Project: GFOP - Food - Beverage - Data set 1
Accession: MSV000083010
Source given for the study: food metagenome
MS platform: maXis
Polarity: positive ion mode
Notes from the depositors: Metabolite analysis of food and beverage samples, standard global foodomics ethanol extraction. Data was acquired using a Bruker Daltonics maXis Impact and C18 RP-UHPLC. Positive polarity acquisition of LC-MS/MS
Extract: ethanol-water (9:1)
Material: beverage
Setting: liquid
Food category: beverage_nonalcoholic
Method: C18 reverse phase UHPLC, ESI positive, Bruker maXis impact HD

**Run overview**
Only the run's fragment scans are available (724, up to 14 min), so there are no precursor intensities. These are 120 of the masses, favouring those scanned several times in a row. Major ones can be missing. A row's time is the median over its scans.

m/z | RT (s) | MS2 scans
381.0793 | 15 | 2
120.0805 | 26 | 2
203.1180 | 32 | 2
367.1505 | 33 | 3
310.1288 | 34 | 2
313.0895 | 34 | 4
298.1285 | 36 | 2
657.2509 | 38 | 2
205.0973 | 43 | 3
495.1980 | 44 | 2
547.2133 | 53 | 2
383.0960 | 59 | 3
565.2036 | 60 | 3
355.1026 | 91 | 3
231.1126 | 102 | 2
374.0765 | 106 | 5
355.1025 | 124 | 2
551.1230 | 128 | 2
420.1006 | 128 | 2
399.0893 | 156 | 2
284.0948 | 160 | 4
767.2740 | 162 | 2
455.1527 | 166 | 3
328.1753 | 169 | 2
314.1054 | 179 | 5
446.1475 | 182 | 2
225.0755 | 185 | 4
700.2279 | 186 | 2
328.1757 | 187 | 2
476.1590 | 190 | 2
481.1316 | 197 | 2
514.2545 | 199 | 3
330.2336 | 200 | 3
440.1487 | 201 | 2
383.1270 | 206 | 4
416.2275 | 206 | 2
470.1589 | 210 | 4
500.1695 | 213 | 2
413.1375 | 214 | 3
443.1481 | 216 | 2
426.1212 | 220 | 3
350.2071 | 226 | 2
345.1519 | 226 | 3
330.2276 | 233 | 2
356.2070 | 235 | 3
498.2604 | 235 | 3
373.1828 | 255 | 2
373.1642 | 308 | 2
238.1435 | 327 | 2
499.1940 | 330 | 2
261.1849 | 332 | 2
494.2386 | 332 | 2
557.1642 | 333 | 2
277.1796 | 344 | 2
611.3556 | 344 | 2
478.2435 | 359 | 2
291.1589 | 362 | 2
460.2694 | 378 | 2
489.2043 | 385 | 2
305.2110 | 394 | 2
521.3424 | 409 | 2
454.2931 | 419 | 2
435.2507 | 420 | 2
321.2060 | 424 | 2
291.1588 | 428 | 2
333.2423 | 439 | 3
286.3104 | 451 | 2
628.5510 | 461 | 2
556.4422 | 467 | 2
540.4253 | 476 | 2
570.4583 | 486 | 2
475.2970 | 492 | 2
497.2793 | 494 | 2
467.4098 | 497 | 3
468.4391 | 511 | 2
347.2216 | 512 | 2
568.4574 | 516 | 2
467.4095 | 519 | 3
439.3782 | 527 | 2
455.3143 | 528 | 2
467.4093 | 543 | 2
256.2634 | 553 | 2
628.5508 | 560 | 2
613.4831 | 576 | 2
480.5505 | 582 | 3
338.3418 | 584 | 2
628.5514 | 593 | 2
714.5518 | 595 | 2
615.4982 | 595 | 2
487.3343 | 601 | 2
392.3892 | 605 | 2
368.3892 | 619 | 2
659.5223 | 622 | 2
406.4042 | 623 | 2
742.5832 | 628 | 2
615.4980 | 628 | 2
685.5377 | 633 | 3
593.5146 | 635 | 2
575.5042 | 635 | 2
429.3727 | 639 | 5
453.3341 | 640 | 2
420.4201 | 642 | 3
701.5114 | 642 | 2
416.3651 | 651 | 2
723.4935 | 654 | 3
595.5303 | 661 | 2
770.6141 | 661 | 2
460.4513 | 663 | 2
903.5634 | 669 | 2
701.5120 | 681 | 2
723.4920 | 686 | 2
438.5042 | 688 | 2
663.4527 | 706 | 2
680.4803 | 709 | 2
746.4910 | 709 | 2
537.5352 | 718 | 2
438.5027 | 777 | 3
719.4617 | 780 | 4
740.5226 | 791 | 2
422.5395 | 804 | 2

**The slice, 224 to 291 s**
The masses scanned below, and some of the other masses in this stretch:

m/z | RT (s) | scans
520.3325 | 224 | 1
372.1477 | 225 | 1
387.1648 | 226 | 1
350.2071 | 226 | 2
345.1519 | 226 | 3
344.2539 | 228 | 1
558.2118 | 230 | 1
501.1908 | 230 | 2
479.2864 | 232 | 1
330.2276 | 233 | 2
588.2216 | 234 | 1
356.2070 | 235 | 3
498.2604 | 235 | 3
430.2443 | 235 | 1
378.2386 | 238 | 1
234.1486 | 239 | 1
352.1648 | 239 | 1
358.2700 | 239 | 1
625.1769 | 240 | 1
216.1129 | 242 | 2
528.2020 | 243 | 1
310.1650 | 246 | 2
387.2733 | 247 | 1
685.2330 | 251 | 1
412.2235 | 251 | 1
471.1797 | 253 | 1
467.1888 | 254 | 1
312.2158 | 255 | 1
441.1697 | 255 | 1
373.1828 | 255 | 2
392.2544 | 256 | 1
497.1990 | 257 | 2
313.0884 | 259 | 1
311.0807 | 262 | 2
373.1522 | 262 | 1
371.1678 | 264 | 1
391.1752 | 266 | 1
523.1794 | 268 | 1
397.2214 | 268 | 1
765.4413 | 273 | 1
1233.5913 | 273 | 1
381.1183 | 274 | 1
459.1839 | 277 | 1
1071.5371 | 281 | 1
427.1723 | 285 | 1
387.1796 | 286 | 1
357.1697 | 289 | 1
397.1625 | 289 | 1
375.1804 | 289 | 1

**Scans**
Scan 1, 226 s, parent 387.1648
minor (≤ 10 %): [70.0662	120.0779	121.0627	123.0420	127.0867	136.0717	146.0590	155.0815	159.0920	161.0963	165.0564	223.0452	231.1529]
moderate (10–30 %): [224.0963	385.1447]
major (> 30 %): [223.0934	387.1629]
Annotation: Ion formula C18H27O9+; adduct and structure open. This scan alone may not settle the call. Much of the strong signal is not assigned to this ion.

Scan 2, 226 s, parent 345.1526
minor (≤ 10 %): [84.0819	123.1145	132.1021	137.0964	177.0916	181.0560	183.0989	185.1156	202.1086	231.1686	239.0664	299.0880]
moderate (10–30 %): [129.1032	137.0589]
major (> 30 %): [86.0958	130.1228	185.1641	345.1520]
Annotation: Losses from the precursor: C6H10O5 to 183.0989. Fragments with one fitting formula: 137.0964 C9H13O+, 132.1021 C6H14NO2+, 130.1228 C7H16NO+, 86.0958 C5H12N+. No formula scored well. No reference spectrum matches.

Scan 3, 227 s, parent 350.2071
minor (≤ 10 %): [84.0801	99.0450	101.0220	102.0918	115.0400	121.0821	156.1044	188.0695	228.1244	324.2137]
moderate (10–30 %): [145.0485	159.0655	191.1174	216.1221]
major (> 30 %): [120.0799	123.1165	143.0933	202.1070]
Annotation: Likely formula C18H27N3O4 ([M+H]+, ion C18H28N3O4+). Estimated probability 0.84.

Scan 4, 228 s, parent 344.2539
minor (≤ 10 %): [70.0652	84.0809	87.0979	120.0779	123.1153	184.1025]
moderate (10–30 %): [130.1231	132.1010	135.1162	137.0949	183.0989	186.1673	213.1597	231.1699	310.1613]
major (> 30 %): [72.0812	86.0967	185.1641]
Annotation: Likely formula C17H33N3O4 ([M+H]+, ion C17H34N3O4+). Estimated probability 0.94.
Ranked candidates for C17H33N3O4 [M+H]+: Val-Ile-Ile, CCC(C)C(NC(=O)C(NC(=O)C(N)C(C)C)C(C)CC)C(=O)O, p=0.06; Val-Ile-Leu, CCC(C)C(NC(=O)C(N)C(C)C)C(=O)NC(CC(C)C)C(=O)O, p=0.04; Val-Leu-Ile, CCC(C)C(NC(=O)C(CC(C)C)NC(=O)C(N)C(C)C)C(=O)O, p=0.03; other, p=0.87

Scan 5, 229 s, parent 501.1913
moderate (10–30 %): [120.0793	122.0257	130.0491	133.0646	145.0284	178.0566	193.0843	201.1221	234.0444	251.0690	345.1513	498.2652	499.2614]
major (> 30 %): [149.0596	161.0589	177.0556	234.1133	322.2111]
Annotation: Fragments with one fitting formula: 130.0491 C5H8NO3+. No formula scored well. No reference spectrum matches.

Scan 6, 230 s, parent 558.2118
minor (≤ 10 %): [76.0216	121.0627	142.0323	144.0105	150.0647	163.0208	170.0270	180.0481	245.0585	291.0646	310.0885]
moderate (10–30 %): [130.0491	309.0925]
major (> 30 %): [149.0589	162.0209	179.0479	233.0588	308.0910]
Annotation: Likely formula C24H35N3O10S ([M+H]+, ion C24H36N3O10S+). Estimated probability 0.91. Class: Carboxylic acids and derivatives.

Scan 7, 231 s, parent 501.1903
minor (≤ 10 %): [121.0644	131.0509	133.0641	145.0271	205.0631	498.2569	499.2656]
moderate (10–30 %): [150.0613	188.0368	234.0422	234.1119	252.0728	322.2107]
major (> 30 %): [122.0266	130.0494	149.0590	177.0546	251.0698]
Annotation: Fragments with one fitting formula: 130.0494 C5H8NO3+, 121.0644 C8H9O+. No formula scored well. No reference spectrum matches.

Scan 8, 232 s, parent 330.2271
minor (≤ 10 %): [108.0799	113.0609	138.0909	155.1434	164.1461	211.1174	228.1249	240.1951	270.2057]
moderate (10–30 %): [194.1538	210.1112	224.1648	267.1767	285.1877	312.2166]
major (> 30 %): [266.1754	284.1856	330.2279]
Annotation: Ion formula probably C17H32NO5+. Estimated probability 0.54.

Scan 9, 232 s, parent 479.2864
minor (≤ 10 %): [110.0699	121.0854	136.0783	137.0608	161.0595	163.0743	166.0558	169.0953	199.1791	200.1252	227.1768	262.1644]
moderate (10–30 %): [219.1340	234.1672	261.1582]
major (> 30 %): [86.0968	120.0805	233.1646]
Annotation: Likely formula C24H38N4O6 ([M+H]+, ion C24H39N4O6+). Estimated probability 0.97. Class: Polypeptides.

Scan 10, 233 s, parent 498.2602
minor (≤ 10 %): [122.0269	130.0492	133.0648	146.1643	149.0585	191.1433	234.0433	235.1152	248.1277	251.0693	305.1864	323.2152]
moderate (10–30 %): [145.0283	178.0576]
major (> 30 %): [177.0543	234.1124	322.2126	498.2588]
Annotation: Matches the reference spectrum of Di-feruloyl-spermidine. Formula C27H35N3O6, ion [M+H]+, structure c1(O)ccc(C=CC(=O)NCCCNCCCCNC(=O)C=Cc2ccc(O)c(OC)c2)cc1OC.

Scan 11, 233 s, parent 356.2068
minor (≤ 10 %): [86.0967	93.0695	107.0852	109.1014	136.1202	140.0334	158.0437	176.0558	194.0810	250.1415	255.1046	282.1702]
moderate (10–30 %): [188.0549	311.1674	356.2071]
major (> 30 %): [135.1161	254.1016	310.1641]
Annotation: Losses from the precursor: C2H6O to 310.1641. Likely formula C18H29NO6 ([M+H]+, ion C18H30NO6+). Estimated probability 0.77.

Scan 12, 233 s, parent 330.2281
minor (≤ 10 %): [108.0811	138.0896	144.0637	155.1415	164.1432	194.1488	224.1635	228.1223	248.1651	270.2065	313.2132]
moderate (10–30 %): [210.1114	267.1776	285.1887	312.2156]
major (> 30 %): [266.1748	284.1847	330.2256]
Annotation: Losses from the precursor: H2O to 312.2156, C2H6O to 284.1847. Ion formula probably C17H32NO5+. Estimated probability 0.54.

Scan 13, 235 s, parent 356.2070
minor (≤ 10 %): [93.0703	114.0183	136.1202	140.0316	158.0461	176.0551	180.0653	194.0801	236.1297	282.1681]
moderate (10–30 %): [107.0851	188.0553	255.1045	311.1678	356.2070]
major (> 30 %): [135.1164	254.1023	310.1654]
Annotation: Losses from the precursor: C2H6O to 310.1654. Likely formula C18H29NO6 ([M+H]+, ion C18H30NO6+). Estimated probability 0.77.

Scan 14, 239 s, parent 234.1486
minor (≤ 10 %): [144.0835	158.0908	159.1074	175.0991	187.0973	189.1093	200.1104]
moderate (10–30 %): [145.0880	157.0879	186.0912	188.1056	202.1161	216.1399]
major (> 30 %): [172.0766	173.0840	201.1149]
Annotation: Ion formula C14H20NO2+; adduct and structure open. Another ion of the same compound would help confirm this. Estimated probability 0.96.

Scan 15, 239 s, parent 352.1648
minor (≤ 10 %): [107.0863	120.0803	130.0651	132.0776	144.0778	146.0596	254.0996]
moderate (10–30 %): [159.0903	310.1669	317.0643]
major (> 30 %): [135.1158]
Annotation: Ion formula probably C20H22N3O3+. Estimated probability 0.66.

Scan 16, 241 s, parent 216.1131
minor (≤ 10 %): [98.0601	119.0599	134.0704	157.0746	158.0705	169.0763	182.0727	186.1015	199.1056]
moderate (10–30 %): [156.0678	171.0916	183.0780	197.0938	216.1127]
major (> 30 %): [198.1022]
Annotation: Likely formula C12H13N3O ([M+H]+, ion C12H14N3O+). Estimated probability 0.98.

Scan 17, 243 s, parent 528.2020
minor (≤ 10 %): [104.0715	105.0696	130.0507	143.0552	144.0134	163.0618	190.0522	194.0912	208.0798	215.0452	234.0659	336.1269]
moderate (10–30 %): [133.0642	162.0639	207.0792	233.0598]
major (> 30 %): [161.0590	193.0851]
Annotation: Likely formula C23H33N3O9S ([M+H]+, ion C23H34N3O9S+). Estimated probability 0.93.
Ranked candidates for C23H33N3O9S [M+H]+: CCOC(=O)CNC(=O)C(CSCC=Cc1cc(OC)c(O)c(OC)c1)NC(=O)CCC(N)C(=O)O (in silico), p=0.21; other, p=0.79

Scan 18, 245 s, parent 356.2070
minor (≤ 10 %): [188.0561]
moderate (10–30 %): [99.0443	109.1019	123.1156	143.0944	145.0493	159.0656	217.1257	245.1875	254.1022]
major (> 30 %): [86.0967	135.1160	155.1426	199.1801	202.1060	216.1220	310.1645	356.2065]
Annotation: Losses from the precursor: C2H6O to 310.1645. Likely formula C18H29NO6 ([M+H]+, ion C18H30NO6+). Estimated probability 0.73. Class: Carboxylic acids and derivatives. This scan alone may not settle the call.

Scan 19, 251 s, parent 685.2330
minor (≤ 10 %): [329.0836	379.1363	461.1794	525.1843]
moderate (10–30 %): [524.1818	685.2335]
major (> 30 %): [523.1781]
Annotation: Losses from the precursor: C6H10O5 to 523.1781. Ranked ion formulas (unconfirmed): C23H45N2O19S+, score 0.60. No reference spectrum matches.

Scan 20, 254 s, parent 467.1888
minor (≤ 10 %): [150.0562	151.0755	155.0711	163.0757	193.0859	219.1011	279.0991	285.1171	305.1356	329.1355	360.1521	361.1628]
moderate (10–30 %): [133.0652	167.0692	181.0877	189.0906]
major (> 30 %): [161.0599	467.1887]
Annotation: Losses from the precursor: C6H10O5 to 305.1356. Fragments with one fitting formula: 151.0755 C9H11O2+. No formula scored well. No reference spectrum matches.

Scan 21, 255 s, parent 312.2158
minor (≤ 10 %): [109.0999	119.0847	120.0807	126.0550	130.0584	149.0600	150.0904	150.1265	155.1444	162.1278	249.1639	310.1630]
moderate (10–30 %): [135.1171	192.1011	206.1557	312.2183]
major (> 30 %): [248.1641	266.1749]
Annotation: Ion formula probably C17H30NO4+. Estimated probability 0.78.
Ranked candidates for C17H29NO4 [M+H]+: CCOC1OC(C(N)=O)=CC(C2CCCCC2)C1CCCO, p=0.14; CCOC(=O)CCCc1cc(C(O)CCCCC(C)C)on1 (in silico), p=0.08; other, p=0.78

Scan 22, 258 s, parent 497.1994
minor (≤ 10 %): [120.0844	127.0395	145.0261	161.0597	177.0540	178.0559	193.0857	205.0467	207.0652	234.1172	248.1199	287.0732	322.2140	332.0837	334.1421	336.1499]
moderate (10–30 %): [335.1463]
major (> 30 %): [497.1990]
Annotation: Losses from the precursor: C6H10O5 to 335.1463. Likely formula C22H34O11 ([M+Na]+, ion C22H34NaO11+). Estimated probability 0.76.

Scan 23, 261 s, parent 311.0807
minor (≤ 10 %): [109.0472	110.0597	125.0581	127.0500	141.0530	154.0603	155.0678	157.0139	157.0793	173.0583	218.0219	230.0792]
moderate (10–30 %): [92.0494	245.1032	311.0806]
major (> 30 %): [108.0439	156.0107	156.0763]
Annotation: Likely Sulfadimethoxine, COc1cc(NS(=O)(=O)c2ccc(N)cc2)nc(OC)n1 (C12H14N4O4S, [M+H]+). Estimated probability 0.79. Class: Benzene and substituted derivatives.
Ranked candidates for C12H14N4O4S [M+H]+: Sulfadimethoxine, COc1cc(NS(=O)(=O)c2ccc(N)cc2)nc(OC)n1, p=0.79; sulphamoprine, COc1cc(OC)nc(NS(=O)(=O)c2ccc(N)cc2)n1, p=0.09; Sulfadoxine, COc1ncnc(NS(=O)(=O)c2ccc(N)cc2)c1OC, p=0.05; other, p=0.07

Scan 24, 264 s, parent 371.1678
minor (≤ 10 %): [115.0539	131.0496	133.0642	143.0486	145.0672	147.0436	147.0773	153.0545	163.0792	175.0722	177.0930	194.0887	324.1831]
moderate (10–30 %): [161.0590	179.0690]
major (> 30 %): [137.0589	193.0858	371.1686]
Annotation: Fragments with one fitting formula: 153.0545 C8H9O3+. No formula scored well. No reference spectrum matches.

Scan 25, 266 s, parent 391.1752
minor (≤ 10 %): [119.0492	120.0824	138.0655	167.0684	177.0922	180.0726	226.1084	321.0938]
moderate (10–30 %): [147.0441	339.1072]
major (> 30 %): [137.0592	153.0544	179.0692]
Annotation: Tentatively COc1cc(CCC(=O)CC(O)CCc2cc(O)c(O)c(OC)c2)ccc1O (C21H26O7, [M+H]+). Estimated probability 0.61.
Ranked candidates for C21H26O7 [M+H]+: COc1cc(CCC(=O)CC(O)CCc2cc(O)c(O)c(OC)c2)ccc1O, p=0.61; COc1cc(CCC(=O)CC(O)CCc2ccc(O)c(OCO)c2)ccc1O, p=0.04; other, p=0.35

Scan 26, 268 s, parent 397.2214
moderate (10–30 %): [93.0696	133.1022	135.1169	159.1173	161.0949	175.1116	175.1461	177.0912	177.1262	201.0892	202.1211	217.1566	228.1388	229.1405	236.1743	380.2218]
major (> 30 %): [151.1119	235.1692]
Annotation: Losses from the precursor: C6H10O5 to 235.1692, C6H12O6 to 217.1566. Likely formula C21H32O7 ([M+H]+, ion C21H33O7+). Estimated probability 0.80.

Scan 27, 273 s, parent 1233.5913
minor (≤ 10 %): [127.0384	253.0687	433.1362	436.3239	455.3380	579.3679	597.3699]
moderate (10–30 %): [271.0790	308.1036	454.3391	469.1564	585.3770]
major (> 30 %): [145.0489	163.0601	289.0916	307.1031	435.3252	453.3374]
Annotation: Ion formula probably C59H93O27+.

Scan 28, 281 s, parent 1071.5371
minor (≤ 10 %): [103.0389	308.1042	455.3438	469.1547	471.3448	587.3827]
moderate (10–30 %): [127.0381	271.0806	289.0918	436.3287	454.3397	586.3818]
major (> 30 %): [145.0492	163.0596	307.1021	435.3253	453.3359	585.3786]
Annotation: Ion formula probably C53H83O22+. Estimated probability 0.87.

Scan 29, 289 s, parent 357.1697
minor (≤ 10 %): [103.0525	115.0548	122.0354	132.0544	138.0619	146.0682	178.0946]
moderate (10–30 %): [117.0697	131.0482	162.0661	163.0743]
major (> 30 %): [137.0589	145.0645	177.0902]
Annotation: Likely Hexahydrocurcumin, COc1cc(CCC(=O)CC(O)CCc2ccc(O)c(OC)c2)ccc1O (C21H26O6, [M+H-H2O]+). Estimated probability 0.72.
Ranked candidates: Hexahydrocurcumin, COc1cc(CCC(=O)CC(O)CCc2ccc(O)c(OC)c2)ccc1O as [M+H-H2O]+, p=0.72; Gingerenone A, COc1cc(CCC=CC(=O)CCc2ccc(O)c(OC)c2)ccc1O as [M+H]+, p=0.04; other, p=0.24

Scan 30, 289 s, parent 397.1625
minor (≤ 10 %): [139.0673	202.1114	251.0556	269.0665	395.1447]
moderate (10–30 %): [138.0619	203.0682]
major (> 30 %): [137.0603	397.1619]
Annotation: Ion formula C21H26NaO6+; adduct and structure open. Another ion of the same compound would help confirm this.

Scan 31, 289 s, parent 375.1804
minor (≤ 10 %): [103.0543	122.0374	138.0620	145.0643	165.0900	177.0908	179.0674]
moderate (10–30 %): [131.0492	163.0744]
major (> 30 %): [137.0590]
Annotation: Comes out with scan 29, and together they fit one molecule, C21H26O6, as [M+H-H2O]+ there and [M+H]+ here. Neutral formula C21H26O6 ([M+H]+); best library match Hexahydrocurcumin, SMILES COc1cc(CCC(=O)CC(O)CCc2ccc(O)c(OC)c2)ccc1O.

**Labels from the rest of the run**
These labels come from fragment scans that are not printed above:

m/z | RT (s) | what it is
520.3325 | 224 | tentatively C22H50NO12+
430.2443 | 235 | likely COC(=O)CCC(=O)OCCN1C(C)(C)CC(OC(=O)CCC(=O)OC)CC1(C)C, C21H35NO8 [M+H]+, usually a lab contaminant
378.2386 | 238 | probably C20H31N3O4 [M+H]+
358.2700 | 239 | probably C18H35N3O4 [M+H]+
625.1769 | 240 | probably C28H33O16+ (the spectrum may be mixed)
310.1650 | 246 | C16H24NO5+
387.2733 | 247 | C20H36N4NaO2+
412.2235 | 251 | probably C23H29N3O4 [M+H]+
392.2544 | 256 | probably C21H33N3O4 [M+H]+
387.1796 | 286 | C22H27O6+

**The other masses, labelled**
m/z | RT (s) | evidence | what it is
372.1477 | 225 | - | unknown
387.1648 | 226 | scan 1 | probably C18H27O9+ (the spectrum may be mixed)
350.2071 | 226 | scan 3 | probably C18H27N3O4 [M+H]+
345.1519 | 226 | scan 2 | unknown
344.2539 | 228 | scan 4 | probably C17H33N3O4 [M+H]+
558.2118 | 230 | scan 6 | probably C24H35N3O10S [M+H]+
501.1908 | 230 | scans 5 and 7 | unknown
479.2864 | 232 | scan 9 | probably C24H38N4O6 [M+H]+
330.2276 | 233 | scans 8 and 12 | tentatively C17H32NO5+
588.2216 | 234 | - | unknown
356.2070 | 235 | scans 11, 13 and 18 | probably C18H29NO6 [M+H]+
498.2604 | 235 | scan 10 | putatively Di-feruloyl-spermidine, C27H35N3O6 [M+H]+
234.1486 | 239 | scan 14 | probably C14H20NO2+
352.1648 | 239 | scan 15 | tentatively C20H22N3O3+
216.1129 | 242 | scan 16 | probably C12H13N3O [M+H]+
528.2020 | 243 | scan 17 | probably C23H33N3O9S [M+H]+
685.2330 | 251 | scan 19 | unknown
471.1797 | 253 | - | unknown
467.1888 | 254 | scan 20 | unknown
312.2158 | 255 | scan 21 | tentatively C17H30NO4+
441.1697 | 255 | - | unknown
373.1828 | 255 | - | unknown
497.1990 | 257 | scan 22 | probably C22H34O11 [M+Na]+
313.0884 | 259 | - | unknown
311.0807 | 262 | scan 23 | likely Sulfadimethoxine, C12H14N4O4S [M+H]+, often an added standard
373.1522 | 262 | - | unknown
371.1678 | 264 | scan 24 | unknown
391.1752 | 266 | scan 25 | tentatively COc1cc(CCC(=O)CC(O)CCc2cc(O)c(O)c(OC)c2)ccc1O, C21H26O7 [M+H]+
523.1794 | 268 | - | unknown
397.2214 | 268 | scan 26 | probably C21H32O7 [M+H]+
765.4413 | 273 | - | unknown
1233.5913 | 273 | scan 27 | tentatively C59H93O27+
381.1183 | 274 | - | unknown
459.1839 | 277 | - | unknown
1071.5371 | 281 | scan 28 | tentatively C53H83O22+
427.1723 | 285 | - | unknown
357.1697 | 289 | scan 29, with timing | probably [M+H-H2O]+ of the molecule that gives 375.1804 (putatively Hexahydrocurcumin)
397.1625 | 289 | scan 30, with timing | probably [M+Na]+ of the molecule that gives 375.1804 (putatively Hexahydrocurcumin)
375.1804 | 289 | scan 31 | putatively Hexahydrocurcumin, C21H26O6 [M+H]+

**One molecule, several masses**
- At 289 s, 3 masses probably come from one molecule, putatively Hexahydrocurcumin (C21H26O6): 375.1804 [M+H]+, 397.1625 [M+Na]+ and 357.1697 [M+H-H2O]+.